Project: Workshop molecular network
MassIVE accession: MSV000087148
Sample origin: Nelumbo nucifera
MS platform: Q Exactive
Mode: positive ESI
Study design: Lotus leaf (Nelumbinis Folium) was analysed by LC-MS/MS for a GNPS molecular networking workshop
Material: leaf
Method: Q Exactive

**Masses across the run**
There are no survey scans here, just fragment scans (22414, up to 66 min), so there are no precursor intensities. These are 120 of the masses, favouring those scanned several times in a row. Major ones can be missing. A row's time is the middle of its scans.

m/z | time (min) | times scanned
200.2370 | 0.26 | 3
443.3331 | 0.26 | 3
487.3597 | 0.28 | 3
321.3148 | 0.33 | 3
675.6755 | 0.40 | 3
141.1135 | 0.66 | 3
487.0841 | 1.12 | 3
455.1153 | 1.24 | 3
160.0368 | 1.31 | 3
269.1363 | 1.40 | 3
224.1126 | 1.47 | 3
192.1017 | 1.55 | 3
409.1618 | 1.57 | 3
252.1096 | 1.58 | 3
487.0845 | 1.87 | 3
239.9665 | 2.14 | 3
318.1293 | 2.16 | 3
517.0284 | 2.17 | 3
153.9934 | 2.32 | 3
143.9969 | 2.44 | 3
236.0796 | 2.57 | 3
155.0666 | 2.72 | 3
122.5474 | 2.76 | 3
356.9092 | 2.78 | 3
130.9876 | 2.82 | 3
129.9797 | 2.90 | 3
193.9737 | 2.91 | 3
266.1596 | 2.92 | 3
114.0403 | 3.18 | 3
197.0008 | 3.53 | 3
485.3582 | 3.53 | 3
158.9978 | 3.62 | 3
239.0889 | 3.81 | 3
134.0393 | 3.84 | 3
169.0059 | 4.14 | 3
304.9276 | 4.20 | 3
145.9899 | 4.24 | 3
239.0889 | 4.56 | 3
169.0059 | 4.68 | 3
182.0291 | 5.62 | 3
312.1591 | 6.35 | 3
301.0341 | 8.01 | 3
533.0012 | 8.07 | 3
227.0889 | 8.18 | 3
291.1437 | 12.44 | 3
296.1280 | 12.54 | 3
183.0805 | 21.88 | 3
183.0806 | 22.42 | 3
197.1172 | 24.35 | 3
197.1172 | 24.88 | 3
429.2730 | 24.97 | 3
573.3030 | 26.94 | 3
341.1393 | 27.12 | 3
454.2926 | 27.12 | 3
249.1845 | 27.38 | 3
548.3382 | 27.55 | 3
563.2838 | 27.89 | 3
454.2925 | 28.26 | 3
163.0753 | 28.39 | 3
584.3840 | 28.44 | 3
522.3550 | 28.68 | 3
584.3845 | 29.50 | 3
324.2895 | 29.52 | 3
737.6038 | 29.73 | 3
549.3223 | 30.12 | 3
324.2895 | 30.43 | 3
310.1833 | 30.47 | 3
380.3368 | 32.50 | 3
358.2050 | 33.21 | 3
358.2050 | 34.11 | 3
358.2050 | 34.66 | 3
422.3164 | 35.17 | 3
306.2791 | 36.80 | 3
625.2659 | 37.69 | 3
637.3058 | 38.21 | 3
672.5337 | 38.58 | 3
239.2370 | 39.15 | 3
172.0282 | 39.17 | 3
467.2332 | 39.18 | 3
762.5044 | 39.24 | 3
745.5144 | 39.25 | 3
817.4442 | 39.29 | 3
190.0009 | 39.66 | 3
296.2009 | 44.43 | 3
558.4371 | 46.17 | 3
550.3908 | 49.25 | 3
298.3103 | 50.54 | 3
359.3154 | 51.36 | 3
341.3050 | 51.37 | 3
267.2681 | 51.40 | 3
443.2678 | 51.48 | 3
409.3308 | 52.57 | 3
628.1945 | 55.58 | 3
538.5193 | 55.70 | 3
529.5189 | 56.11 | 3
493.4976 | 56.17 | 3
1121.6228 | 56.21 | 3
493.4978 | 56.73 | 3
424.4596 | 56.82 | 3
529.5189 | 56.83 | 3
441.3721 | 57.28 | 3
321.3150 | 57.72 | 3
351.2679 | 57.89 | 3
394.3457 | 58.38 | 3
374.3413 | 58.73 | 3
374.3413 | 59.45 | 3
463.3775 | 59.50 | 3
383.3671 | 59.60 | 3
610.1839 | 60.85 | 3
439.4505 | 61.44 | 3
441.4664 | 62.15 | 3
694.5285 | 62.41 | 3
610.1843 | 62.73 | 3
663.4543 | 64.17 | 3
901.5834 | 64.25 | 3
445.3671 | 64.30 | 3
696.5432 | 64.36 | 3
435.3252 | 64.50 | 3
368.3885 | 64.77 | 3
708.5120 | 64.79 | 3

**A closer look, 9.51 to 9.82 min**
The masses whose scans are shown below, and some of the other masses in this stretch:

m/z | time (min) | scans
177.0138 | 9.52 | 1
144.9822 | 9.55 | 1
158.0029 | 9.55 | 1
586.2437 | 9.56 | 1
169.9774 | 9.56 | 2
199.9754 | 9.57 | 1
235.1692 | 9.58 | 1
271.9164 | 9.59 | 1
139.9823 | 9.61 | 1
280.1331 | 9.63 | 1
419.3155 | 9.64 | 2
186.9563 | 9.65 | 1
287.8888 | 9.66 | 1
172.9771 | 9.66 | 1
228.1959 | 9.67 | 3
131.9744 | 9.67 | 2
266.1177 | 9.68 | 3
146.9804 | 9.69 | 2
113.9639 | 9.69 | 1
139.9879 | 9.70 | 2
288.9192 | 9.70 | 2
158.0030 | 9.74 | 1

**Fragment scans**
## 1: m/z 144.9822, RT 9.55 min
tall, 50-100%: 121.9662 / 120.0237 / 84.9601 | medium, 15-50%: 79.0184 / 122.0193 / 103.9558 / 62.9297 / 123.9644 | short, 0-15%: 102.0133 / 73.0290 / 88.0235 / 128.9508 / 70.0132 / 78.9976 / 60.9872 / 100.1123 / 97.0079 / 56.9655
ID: Mass differences fit C2H4O2 to 84.9601. No formula scored well. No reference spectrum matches.

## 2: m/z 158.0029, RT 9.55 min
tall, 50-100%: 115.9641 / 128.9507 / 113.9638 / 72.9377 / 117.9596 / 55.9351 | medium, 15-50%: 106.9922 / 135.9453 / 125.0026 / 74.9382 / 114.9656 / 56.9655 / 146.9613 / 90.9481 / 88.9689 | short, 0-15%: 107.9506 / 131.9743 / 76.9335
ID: Likely inorganic or metal-containing ion. Estimated probability 0.80.

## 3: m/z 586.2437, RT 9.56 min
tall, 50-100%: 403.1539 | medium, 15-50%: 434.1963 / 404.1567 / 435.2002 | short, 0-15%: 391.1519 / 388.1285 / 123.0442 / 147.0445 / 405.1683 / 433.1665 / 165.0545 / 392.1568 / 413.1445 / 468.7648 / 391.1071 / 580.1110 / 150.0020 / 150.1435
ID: Assigned product ions: 434.1963 C26H28NO5+, 403.1539 C25H23O5+, 147.0445 C9H7O2+, 123.0442 C7H7O2+. Ion C34H36NO8+, likely [M+H]+ of C34H35NO8; structure open. Estimated probability 0.92.

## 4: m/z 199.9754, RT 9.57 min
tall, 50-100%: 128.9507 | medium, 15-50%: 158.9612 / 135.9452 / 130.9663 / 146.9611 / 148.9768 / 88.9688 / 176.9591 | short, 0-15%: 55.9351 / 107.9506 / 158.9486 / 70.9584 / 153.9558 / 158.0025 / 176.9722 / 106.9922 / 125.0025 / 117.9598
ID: Likely inorganic or metal-containing ion. Estimated probability 0.80.

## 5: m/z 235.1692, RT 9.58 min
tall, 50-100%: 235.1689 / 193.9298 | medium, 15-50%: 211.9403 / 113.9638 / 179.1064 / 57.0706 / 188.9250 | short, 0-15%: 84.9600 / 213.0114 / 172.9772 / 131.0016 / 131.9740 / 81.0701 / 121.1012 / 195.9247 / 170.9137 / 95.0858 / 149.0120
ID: Mass differences fit C4H8 to 179.1064. Peaks explained: 179.1064 C11H15O2+, 81.0701 C6H9+, 57.0706 C4H9+. Ion C15H23O2+, likely [M+H]+ of C15H22O2; structure open.

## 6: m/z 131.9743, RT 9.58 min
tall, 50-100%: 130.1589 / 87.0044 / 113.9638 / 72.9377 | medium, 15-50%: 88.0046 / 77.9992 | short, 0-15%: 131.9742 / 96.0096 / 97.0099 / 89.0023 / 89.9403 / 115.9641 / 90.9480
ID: Reads as iron adduct ion (FeC2H6NO2+). Estimated probability 0.97.

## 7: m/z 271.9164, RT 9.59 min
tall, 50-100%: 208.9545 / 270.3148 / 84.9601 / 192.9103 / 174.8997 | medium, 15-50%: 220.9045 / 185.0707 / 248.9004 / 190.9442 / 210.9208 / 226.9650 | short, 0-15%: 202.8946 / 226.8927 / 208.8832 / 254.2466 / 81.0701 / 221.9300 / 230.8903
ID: Likely inorganic or metal-containing ion. Estimated probability 0.80.

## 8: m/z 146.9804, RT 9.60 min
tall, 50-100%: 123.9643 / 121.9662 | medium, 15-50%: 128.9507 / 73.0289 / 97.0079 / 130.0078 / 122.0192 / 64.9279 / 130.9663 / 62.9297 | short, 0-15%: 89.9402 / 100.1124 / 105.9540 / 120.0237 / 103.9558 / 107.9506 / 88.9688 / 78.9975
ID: No formula scored well. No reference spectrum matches.

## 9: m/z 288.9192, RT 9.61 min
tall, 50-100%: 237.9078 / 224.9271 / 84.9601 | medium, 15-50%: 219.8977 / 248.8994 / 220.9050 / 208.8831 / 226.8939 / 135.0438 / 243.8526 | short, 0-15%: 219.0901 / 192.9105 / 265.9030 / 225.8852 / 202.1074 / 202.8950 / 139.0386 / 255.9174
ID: Likely inorganic or metal-containing ion. Estimated probability 0.80.

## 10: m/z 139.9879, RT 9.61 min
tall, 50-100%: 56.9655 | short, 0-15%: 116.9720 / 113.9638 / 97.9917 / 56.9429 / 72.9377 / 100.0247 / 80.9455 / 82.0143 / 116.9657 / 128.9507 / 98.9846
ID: Likely inorganic or metal-containing ion. Estimated probability 0.80.

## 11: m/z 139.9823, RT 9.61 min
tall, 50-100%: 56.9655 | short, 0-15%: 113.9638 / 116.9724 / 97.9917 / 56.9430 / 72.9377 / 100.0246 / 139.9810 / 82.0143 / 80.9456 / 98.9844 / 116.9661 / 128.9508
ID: Likely inorganic or metal-containing ion. Estimated probability 0.80.

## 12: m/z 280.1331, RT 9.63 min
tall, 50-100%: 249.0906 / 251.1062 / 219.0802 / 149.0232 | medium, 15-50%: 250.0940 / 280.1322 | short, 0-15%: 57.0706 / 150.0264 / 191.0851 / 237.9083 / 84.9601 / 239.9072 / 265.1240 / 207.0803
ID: Assigned ions: 251.1062 C17H15O2+, 249.0906 C17H13O2+, 219.0802 C16H11O+, 191.0851 C15H11+, 57.0706 C4H9+. Ion formula C18H18NO2+; adduct and structure open. Estimated probability 1.00.

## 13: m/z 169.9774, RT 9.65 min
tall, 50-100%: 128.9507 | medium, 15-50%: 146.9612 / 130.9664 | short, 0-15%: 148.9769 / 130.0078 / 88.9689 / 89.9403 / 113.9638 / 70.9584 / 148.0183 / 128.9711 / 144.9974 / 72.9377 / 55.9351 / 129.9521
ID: Likely inorganic or metal-containing ion. Estimated probability 0.80.

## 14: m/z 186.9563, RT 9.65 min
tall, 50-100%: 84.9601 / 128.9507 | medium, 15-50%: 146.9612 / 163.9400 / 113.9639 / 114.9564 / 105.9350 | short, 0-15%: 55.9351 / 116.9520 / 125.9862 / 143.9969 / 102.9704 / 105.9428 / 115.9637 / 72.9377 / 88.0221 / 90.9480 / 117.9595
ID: Likely inorganic or metal-containing ion. Estimated probability 0.80.

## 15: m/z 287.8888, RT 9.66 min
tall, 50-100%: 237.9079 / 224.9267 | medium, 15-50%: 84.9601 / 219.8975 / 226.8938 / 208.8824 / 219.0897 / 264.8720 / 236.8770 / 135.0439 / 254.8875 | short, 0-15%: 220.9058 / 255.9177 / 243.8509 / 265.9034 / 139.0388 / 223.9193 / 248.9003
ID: Likely inorganic or metal-containing ion. Estimated probability 0.80.

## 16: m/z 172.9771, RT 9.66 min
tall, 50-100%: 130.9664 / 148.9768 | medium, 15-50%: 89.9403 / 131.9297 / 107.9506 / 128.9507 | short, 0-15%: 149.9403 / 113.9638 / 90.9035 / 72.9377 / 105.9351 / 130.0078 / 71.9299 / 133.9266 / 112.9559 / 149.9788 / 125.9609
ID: Likely inorganic or metal-containing ion. Estimated probability 0.80.

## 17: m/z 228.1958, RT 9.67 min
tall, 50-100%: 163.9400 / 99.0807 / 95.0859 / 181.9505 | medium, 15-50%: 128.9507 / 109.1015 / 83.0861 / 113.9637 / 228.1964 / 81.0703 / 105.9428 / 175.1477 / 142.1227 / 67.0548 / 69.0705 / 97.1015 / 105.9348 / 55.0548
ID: Fragment formulas: 109.1015 C8H13+, 99.0807 C6H11O+, 95.0859 C7H11+, 83.0861 C6H11+. Ion formula C13H26NO2+; adduct and structure open. Estimated probability 0.99.

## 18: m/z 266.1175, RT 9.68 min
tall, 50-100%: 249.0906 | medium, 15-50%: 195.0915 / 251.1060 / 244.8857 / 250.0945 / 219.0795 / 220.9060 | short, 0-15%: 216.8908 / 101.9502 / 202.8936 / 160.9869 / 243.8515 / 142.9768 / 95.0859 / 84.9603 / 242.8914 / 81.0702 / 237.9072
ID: Mass differences fit NH3 to 249.0906. Assigned product ions: 249.0906 C17H13O2+, 95.0859 C7H11+, 81.0702 C6H9+. Ion formula C17H16NO2+; adduct and structure open.

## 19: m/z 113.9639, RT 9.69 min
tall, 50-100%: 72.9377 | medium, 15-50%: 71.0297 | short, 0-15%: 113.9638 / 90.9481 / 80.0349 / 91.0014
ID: Reads as iron adduct ion (FeC2H4NO+). This scan alone may not settle the call. Estimated probability 0.95.

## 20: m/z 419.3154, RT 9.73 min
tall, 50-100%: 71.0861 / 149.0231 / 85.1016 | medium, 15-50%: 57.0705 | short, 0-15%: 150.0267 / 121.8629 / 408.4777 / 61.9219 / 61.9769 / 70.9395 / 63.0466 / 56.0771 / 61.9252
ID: Assigned product ions: 149.0231 C8H5O3+, 71.0861 C5H11+. Ion C26H43O4+, likely [M+H]+ of C26H42O4; structure open. Estimated probability 0.97. Class: Benzene and substituted derivatives.

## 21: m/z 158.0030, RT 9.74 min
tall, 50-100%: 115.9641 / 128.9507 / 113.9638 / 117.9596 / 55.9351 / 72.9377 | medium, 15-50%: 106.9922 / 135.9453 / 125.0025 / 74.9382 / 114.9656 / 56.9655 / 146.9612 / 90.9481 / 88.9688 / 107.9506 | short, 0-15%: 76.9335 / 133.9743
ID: Likely inorganic or metal-containing ion. Estimated probability 0.80.

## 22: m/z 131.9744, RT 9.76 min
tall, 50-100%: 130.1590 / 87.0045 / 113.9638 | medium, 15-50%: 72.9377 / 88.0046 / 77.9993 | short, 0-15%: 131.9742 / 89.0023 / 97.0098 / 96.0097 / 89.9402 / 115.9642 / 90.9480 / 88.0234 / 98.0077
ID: Reads as iron adduct ion (FeC2H6NO2+). Estimated probability 0.97.

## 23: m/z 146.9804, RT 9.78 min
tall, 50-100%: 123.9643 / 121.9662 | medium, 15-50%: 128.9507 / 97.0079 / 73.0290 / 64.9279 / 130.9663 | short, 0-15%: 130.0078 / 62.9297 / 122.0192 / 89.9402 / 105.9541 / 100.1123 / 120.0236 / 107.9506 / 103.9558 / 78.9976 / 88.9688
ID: No formula scored well. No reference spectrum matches.

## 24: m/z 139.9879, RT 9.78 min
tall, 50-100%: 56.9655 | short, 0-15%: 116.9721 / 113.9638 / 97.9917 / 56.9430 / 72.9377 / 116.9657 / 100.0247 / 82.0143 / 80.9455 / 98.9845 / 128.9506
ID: Likely inorganic or metal-containing ion. Estimated probability 0.80.

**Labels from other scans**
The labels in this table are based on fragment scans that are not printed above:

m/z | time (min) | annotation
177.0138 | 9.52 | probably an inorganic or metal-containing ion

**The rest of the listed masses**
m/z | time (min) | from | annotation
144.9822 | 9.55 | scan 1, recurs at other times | unknown (perhaps background, or a peak's tail)
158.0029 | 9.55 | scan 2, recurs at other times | probably an inorganic or metal-containing ion (perhaps background, or a peak's tail)
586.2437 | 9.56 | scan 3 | probably C34H35NO8 [M+H]+
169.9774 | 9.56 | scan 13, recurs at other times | probably an inorganic or metal-containing ion (perhaps background, or a peak's tail)
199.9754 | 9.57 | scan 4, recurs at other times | probably an inorganic or metal-containing ion (perhaps background, or a peak's tail)
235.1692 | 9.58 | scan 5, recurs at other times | probably C15H22O2 [M+H]+ (perhaps background, or a peak's tail)
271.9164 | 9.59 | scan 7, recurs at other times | probably an inorganic or metal-containing ion (perhaps background, or a peak's tail)
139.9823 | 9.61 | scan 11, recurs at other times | probably an inorganic or metal-containing ion (perhaps background, or a peak's tail)
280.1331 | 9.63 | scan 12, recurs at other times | C18H18NO2+ (perhaps background, or a peak's tail)
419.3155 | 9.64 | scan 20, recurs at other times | probably C26H42O4 [M+H]+ (perhaps background, or a peak's tail)
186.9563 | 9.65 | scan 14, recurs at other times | probably an inorganic or metal-containing ion (perhaps background, or a peak's tail)
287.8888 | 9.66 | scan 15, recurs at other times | probably an inorganic or metal-containing ion (perhaps background, or a peak's tail)
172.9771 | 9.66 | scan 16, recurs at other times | probably an inorganic or metal-containing ion (perhaps background, or a peak's tail)
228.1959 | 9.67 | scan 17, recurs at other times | C13H26NO2+ (perhaps background, or a peak's tail)
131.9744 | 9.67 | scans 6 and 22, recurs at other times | probably an iron adduct ion (perhaps background, or a peak's tail)
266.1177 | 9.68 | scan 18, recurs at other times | probably C17H16NO2+ (perhaps background, or a peak's tail)
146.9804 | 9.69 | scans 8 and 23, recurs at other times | unknown (perhaps background, or a peak's tail)
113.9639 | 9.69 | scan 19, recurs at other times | probably an iron adduct ion (perhaps background, or a peak's tail)
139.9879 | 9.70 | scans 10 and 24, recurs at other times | probably an inorganic or metal-containing ion (perhaps background, or a peak's tail)
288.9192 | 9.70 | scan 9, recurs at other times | probably an inorganic or metal-containing ion (perhaps background, or a peak's tail)
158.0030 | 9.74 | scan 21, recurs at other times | probably an inorganic or metal-containing ion (perhaps background, or a peak's tail)